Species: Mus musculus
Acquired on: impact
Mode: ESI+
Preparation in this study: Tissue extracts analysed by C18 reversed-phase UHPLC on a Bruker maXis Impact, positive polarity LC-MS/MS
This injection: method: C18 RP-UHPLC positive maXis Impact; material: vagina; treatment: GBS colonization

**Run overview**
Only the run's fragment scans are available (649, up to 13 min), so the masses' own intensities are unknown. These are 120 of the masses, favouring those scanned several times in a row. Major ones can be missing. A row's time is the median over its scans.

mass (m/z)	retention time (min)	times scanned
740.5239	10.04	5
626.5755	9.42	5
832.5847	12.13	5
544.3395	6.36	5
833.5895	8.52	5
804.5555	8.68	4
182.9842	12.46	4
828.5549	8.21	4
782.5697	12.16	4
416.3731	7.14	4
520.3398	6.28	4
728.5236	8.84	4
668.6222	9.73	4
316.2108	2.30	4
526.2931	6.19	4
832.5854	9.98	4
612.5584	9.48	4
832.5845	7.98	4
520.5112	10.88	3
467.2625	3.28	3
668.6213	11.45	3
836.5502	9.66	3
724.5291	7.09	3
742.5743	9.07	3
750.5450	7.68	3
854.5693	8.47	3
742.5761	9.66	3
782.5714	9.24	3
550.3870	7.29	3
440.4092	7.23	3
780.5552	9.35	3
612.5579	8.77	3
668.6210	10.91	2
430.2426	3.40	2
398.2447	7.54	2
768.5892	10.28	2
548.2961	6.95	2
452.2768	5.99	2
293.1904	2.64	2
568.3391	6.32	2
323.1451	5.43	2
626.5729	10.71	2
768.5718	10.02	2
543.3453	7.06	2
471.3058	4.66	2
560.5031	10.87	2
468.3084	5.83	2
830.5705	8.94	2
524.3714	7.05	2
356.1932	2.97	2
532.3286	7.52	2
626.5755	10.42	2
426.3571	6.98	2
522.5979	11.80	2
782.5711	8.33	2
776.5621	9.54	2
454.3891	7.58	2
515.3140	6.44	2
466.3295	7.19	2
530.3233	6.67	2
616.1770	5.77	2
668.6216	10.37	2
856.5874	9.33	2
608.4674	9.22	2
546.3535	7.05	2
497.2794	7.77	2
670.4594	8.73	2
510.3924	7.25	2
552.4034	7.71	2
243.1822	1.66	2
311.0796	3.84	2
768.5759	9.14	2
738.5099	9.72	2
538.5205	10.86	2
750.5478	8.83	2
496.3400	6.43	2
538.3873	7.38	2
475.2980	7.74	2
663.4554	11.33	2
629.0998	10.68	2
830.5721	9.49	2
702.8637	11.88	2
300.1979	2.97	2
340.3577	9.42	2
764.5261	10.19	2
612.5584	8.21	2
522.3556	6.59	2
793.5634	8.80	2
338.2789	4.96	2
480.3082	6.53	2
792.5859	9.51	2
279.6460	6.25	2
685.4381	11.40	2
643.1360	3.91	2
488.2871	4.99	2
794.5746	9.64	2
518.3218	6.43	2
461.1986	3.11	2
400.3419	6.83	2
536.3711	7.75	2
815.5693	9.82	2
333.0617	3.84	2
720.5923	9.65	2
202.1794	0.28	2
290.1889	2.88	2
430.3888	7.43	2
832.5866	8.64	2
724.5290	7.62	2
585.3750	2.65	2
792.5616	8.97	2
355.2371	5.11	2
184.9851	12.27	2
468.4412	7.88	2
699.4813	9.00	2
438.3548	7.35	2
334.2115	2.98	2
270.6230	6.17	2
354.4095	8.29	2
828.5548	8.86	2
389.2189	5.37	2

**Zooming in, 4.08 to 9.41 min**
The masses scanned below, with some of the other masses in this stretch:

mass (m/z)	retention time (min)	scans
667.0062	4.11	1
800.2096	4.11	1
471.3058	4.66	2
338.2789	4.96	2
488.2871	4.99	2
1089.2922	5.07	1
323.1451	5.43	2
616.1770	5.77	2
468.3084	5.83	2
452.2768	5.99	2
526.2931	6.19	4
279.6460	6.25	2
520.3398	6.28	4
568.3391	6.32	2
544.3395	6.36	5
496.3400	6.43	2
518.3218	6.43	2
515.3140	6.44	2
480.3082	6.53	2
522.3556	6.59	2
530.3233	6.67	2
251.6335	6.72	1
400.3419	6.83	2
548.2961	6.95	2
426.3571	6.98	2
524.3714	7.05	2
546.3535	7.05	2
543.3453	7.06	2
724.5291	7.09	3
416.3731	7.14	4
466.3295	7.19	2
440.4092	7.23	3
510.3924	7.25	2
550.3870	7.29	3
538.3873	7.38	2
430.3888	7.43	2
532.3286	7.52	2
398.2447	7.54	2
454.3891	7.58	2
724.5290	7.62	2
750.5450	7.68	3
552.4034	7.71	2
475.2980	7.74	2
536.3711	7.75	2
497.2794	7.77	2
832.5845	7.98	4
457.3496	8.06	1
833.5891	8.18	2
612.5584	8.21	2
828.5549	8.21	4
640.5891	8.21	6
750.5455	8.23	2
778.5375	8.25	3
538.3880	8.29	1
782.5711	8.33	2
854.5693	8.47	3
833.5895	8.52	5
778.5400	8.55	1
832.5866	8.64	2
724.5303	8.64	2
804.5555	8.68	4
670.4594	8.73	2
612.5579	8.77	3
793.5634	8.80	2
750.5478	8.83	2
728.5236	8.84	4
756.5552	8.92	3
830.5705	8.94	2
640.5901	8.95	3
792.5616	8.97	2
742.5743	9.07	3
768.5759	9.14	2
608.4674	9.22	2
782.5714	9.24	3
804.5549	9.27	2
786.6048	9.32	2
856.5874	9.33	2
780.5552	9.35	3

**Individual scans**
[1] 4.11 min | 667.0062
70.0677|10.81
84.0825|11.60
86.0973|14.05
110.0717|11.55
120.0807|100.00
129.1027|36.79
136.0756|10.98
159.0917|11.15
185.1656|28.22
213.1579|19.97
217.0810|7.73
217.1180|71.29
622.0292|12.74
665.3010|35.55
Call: By mass alone: 159.0917 C10H11N2+, 129.1027 C6H13N2O+, 120.0807 C8H10N+, 86.0973 C5H12N+. Often a marker: 120.0807 (phenylalanine immonium); isomers are possible. No confident formula. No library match.

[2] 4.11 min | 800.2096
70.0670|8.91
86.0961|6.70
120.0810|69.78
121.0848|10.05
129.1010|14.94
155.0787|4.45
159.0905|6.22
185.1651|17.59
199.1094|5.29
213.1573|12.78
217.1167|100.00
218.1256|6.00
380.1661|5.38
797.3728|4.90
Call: By mass alone: 120.0810 C8H10N+, 86.0961 C5H12N+. Often a marker: 120.0810 (phenylalanine immonium); isomers are possible. No confident formula. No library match.

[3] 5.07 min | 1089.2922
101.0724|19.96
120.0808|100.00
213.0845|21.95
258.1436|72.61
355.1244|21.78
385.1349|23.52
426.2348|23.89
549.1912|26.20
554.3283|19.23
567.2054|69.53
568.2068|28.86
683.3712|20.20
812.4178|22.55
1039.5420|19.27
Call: By mass alone: 120.0808 C8H10N+. Often a marker: 120.0808 (phenylalanine immonium); isomers are possible. No confident formula. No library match.

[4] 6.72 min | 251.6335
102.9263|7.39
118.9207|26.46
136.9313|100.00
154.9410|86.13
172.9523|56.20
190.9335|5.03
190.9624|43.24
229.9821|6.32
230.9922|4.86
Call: Likely inorganic or metal-containing ion. (p = 0.80)

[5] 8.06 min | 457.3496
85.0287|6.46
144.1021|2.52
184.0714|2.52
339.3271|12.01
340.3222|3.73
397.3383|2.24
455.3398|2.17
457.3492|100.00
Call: By mass alone: 144.1021 C7H14NO2+, 85.0287 C4H5O2+. No confident formula. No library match.

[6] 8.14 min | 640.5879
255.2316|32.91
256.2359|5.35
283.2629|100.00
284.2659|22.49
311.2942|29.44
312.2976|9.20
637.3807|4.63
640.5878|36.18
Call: Tentative composition C39H78NO5+.
Assigned peaks: 640.5878 precursor; 311.2942 C20H39O2+; 283.2629 C18H35O2+; 255.2316 C16H31O2+

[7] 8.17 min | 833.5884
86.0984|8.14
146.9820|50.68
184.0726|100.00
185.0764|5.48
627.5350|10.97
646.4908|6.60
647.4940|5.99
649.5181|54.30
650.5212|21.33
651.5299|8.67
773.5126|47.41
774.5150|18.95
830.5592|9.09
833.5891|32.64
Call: Tentative composition C46H84NNaO8P+. What was isolated is the M+1 isotope of that ion. (p = 0.61)

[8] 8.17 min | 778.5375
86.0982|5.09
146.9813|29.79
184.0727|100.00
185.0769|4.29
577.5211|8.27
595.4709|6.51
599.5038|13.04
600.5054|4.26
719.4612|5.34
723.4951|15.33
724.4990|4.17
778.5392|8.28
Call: [M+H]+ of PC 36:6, C44H76NO8P. (p = 0.97).
Assigned peaks: 778.5392 precursor; 723.4951 C41H72O8P+ (loss of C3H5N); 599.5038 C39H67O4+ (loss of C5H10NO4P); 577.5211 C37H69O4+

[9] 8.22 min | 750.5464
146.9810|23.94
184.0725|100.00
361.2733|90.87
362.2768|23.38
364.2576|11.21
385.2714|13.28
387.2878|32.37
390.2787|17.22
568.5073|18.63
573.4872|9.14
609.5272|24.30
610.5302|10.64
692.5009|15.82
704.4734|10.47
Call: Composition C43H77NO7P+; not identified further. (p = 0.99).
Assigned peaks: 692.5009 C40H71NO6P+ (loss of C3H6O); 609.5272 C41H69O3+ (loss of C2H8NO4P); 573.4872 C37H65O4+ (loss of C6H12NO3P); 568.5073 C38H66NO2+ (loss of C5H11O5P); 387.2878 C25H39O3+; 385.2714 C18H42O6P+; 361.2733 C23H37O3+

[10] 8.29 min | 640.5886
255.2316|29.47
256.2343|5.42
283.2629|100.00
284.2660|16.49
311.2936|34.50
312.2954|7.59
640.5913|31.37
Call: Tentative composition C39H78NO5+.
Assigned peaks: 640.5913 precursor; 311.2936 C20H39O2+; 283.2629 C18H35O2+; 255.2316 C16H31O2+

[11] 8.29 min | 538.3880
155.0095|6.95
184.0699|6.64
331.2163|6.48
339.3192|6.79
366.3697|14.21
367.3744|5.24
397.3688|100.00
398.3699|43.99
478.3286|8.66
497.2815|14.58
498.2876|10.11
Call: Tentative composition C27H57NO7P+. (p = 0.74). Class: Glycerophospholipids. This scan alone may not settle the call.
Assigned peaks: 478.3286 C24H49NO6P+ (loss of C3H8O); 397.3688 C25H49O3+ (loss of C2H8NO4P)

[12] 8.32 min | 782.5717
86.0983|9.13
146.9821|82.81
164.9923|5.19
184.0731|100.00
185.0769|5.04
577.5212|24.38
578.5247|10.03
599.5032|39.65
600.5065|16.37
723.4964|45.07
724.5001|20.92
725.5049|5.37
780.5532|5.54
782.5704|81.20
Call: Composition C42H82NNaO8P+; not identified further. (p = 1.00). Class: Glycerophospholipids.
Assigned peaks: 782.5704 precursor; 723.4964 C39H73NaO8P+ (loss of C3H9N); 577.5212 C37H69O4+; 164.9923 C2H7NaO5P+; 146.9821 C2H5NaO4P+

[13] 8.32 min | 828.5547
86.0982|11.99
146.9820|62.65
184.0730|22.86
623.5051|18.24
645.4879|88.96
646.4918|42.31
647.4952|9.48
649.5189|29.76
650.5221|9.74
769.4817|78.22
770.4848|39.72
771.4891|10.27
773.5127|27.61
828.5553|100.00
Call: Composition C46H80NNaO8P+; not identified further. (p = 0.98). Class: Glycerophospholipids.
Assigned peaks: 828.5553 precursor; 770.4848 C43H72NaO8P+•; 769.4817 C43H71NaO8P+ (loss of C3H9N); 623.5051 C41H67O4+; 146.9820 C2H5NaO4P+

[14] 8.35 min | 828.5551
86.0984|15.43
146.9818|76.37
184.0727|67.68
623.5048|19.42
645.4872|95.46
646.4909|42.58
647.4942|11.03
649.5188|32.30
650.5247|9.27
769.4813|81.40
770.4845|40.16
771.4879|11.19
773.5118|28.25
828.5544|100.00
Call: Composition C46H80NNaO8P+; not identified further. (p = 0.98). Class: Glycerophospholipids.
Assigned peaks: 828.5544 precursor; 769.4813 C43H71NaO8P+ (loss of C3H9N); 146.9818 C2H5NaO4P+

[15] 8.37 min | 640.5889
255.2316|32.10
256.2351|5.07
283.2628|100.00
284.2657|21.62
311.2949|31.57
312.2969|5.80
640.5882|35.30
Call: Tentative composition C39H78NO5+.
Assigned peaks: 640.5882 precursor; 311.2949 C20H39O2+; 283.2628 C18H35O2+; 255.2316 C16H31O2+

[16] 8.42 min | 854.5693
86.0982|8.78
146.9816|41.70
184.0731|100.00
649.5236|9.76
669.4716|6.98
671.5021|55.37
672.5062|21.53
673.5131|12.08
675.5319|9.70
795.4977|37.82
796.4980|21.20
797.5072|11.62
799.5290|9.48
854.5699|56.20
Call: Composition C48H82NNaO8P+; not identified further. (p = 0.97). Class: Glycerophospholipids.
Assigned peaks: 854.5699 precursor; 797.5072 C45H75NaO8P+ (loss of C3H7N); 796.4980 C45H74NaO8P+•; 795.4977 C45H73NaO8P+ (loss of C3H9N); 146.9816 C2H5NaO4P+

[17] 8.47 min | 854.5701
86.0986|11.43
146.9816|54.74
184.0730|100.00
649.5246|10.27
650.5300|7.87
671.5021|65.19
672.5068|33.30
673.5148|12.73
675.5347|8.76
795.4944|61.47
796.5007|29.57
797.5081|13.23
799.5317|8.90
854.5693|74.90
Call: Composition C48H82NNaO8P+; not identified further. (p = 0.97). Class: Glycerophospholipids.
Assigned peaks: 854.5693 precursor; 799.5317 C47H76O8P+; 797.5081 C45H75NaO8P+ (loss of C3H7N); 795.4944 C45H73NaO8P+ (loss of C3H9N); 146.9816 C2H5NaO4P+

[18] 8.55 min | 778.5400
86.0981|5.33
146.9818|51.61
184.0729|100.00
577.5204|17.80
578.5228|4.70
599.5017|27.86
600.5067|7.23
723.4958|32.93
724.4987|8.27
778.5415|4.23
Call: [M+H]+ of PC 36:6, C44H76NO8P. (p = 0.95).
Assigned peaks: 778.5415 precursor; 723.4958 C41H72O8P+ (loss of C3H5N); 599.5017 C39H67O4+ (loss of C5H10NO4P); 577.5204 C37H69O4+

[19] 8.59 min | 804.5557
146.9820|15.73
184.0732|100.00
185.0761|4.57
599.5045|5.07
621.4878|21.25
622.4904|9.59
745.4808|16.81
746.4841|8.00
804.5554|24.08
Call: [M+H]+ of PC 38:7, C46H78NO8P. (p = 0.94).
Assigned peaks: 804.5554 precursor; 745.4808 C43H70O8P+ (loss of C3H9N); 599.5045 C39H67O4+

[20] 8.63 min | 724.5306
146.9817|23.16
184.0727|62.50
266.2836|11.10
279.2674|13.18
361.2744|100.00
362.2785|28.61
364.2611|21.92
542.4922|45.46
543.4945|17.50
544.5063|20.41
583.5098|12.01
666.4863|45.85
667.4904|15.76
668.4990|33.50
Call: Composition C41H75NO7P+; not identified further. (p = 0.99). Class: Glycerophospholipids.
Assigned peaks: 668.4990 C38H71NO6P+ (loss of C3H4O); 666.4863 C38H69NO6P+ (loss of C3H6O); 583.5098 C39H67O3+ (loss of C2H8NO4P); 542.4922 C36H64NO2+ (loss of C5H11O5P); 364.2611 C18H39NO4P+; 361.2744 C23H37O3+; 279.2674 C19H35O+; 266.2836 C18H36N+

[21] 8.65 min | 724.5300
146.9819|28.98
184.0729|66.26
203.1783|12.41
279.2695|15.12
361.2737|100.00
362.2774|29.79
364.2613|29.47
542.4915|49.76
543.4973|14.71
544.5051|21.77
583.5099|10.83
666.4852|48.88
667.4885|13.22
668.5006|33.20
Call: Composition C41H75NO7P+; not identified further. (p = 0.99). Class: Glycerophospholipids.
Assigned peaks: 668.5006 C38H71NO6P+ (loss of C3H4O); 666.4852 C38H69NO6P+ (loss of C3H6O); 583.5099 C39H67O3+ (loss of C2H8NO4P); 364.2613 C18H39NO4P+; 361.2737 C23H37O3+; 279.2695 C19H35O+

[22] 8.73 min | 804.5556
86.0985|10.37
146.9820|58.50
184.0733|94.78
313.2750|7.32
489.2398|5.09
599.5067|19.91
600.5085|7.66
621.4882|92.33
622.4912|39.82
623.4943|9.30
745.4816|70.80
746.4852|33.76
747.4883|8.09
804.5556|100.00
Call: Composition C44H80NNaO8P+; not identified further. (p = 0.98). Class: Glycerophospholipids.
Assigned peaks: 804.5556 precursor; 745.4816 C41H71NaO8P+ (loss of C3H9N); 489.2398 C25H39NaO6P+; 313.2750 C19H37O3+; 146.9820 C2H5NaO4P+

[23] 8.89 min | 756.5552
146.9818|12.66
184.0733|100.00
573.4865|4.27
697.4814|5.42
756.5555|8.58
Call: C42H79NO8P+; most likely C42H78NO8P as [M+H]+. No structure assigned. (p = 0.95). Class: Glycerophospholipids.
Assigned peaks: 756.5555 precursor; 697.4814 C39H70O8P+ (loss of C3H9N); 573.4865 C37H65O4+ (loss of C5H14NO4P)

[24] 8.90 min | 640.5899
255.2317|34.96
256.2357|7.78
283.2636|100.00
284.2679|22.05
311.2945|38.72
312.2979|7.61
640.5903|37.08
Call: Tentative composition C39H78NO5+.
Assigned peaks: 640.5903 precursor; 311.2945 C20H39O2+; 283.2636 C18H35O2+; 255.2317 C16H31O2+

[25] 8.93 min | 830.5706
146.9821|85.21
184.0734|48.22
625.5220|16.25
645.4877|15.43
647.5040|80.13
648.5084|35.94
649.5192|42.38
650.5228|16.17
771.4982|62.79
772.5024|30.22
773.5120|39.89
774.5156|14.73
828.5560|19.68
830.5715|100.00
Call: [M+Na]+ of PC 38:5, C46H82NO8P. (p = 0.94).
Assigned peaks: 830.5715 precursor; 773.5120 C43H75NaO8P+ (loss of C3H7N); 771.4982 C43H73NaO8P+ (loss of C3H9N); 146.9821 C2H5NaO4P+

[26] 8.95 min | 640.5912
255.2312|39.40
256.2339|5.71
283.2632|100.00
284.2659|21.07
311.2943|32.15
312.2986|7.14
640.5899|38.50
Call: Tentative composition C39H78NO5+.
Assigned peaks: 640.5899 precursor; 311.2943 C20H39O2+; 283.2632 C18H35O2+; 255.2312 C16H31O2+

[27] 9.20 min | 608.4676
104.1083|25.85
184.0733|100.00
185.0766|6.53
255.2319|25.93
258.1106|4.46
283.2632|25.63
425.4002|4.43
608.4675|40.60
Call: Lipid: LPC 24:0 (C32H66NO7P, [M+H]+).
Assigned peaks: 608.4675 precursor; 425.4002 C27H53O3+ (loss of C5H14NO4P); 283.2632 C18H35O2+; 258.1106 C8H21NO6P+; 255.2319 C16H31O2+

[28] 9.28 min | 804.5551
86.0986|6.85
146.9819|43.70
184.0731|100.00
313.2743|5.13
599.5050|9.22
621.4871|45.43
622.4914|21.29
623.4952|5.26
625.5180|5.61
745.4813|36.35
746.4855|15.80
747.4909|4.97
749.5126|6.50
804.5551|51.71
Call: Composition C44H80NNaO8P+; not identified further. (p = 0.98).
Assigned peaks: 745.4813 C41H71NaO8P+ (loss of C3H9N); 599.5050 C39H67O4+; 313.2743 C19H37O3+; 146.9819 C2H5NaO4P+

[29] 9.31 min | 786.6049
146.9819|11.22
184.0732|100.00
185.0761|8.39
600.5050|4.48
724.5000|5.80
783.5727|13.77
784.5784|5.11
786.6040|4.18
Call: Composition C44H85NO8P+; not identified further. (p = 0.99) Class: Glycerophospholipids.

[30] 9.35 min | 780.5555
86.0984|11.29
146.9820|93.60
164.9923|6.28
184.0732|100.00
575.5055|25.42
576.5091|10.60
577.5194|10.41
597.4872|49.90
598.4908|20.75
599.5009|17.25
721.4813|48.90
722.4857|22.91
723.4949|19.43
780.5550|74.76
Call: Composition C42H80NNaO8P+; not identified further. (p = 0.98). Class: Glycerophospholipids.
Assigned peaks: 780.5550 precursor; 723.4949 C39H73NaO8P+ (loss of C3H7N); 721.4813 C39H71NaO8P+ (loss of C3H9N); 575.5055 C37H67O4+; 164.9923 C2H7NaO5P+; 146.9820 C2H5NaO4P+

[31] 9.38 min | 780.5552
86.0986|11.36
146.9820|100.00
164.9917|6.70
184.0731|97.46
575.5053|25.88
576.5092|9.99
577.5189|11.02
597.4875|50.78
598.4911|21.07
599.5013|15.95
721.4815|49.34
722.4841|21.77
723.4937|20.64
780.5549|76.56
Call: Composition C42H80NNaO8P+; not identified further. (p = 0.98). Class: Glycerophospholipids.
Assigned peaks: 780.5549 precursor; 723.4937 C39H73NaO8P+ (loss of C3H7N); 721.4815 C39H71NaO8P+ (loss of C3H9N); 575.5053 C37H67O4+; 164.9917 C2H7NaO5P+; 146.9820 C2H5NaO4P+

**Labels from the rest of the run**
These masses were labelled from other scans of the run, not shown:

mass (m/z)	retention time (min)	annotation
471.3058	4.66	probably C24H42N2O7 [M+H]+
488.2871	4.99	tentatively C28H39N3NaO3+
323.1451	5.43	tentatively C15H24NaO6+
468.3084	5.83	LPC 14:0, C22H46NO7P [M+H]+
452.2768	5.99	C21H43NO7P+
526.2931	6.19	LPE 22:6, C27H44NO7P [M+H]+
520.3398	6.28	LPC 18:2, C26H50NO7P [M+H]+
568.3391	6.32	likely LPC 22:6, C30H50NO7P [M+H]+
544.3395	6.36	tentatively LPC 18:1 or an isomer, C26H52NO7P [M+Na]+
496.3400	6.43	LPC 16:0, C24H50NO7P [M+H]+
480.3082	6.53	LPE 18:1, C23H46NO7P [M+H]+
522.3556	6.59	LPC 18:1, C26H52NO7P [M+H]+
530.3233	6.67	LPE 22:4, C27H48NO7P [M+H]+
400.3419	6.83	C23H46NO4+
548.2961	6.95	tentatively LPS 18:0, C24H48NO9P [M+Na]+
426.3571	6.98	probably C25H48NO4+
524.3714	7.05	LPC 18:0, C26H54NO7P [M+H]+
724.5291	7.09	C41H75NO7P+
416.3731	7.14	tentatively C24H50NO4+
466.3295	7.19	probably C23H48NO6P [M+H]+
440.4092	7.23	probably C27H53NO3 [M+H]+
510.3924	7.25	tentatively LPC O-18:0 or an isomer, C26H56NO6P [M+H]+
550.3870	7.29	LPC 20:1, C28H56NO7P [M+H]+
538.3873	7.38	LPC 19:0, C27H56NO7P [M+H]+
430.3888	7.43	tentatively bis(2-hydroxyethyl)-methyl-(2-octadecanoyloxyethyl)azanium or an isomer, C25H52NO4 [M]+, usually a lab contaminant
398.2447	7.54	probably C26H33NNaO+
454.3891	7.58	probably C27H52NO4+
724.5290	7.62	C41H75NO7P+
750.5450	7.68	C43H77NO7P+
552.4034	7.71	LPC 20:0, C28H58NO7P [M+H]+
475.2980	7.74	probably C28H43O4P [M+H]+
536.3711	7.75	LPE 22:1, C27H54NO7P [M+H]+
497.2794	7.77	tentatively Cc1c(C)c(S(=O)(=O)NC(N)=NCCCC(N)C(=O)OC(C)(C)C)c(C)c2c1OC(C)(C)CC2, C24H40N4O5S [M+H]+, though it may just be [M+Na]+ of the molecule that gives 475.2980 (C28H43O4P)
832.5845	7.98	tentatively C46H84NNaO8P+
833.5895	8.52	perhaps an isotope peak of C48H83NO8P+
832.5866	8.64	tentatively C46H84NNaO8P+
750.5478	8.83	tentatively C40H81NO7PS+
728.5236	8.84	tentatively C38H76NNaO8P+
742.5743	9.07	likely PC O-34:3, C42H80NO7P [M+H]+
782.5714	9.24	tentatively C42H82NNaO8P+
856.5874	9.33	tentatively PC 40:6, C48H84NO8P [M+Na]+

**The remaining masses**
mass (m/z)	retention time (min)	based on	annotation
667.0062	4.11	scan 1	unlabelled
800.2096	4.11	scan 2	unlabelled
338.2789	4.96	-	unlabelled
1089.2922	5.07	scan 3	unlabelled
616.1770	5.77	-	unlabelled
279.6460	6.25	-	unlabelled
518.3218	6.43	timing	probably [M+Na]+ of the molecule that gives 496.3400 (LPC 16:0)
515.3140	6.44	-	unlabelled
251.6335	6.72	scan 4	probably an inorganic or metal-containing ion
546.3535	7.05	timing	probably [M+Na]+ of the molecule that gives 524.3714 (LPC 18:0)
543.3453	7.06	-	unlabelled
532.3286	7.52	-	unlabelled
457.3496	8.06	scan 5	unlabelled
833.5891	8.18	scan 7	perhaps an isotope peak of C46H84NNaO8P+
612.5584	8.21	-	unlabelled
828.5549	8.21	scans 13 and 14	C46H80NNaO8P+
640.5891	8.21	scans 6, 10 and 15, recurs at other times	tentatively C39H78NO5+ (perhaps background, or a peak's tail)
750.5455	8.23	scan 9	C43H77NO7P+
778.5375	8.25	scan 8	PC 36:6, C44H76NO8P [M+H]+
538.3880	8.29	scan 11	tentatively C27H57NO7P+
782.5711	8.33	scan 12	C42H82NNaO8P+
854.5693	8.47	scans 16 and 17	C48H82NNaO8P+
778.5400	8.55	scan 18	PC 36:6, C44H76NO8P [M+H]+
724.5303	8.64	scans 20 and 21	C41H75NO7P+
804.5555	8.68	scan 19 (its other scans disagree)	PC 38:7, C46H78NO8P [M+H]+
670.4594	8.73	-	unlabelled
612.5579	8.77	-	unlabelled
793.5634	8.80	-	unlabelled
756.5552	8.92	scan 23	probably C42H78NO8P [M+H]+
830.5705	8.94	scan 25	PC 38:5, C46H82NO8P [M+Na]+
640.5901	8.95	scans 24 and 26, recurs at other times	tentatively C39H78NO5+ (perhaps background, or a peak's tail)
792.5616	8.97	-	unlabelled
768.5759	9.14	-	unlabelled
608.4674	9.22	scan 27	LPC 24:0, C32H66NO7P [M+H]+
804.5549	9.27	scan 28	C44H80NNaO8P+
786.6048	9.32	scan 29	C44H85NO8P+
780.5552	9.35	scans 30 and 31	C42H80NNaO8P+

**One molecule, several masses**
- At 6.43 min, 2 masses probably come from one molecule, LPC 16:0 (C24H50NO7P): 496.3400 [M+H]+ and 518.3218 [M+Na]+.
- At 7.05 min, 2 masses probably come from one molecule, LPC 18:0 (C26H54NO7P): 524.3714 [M+H]+ and 546.3535 [M+Na]+.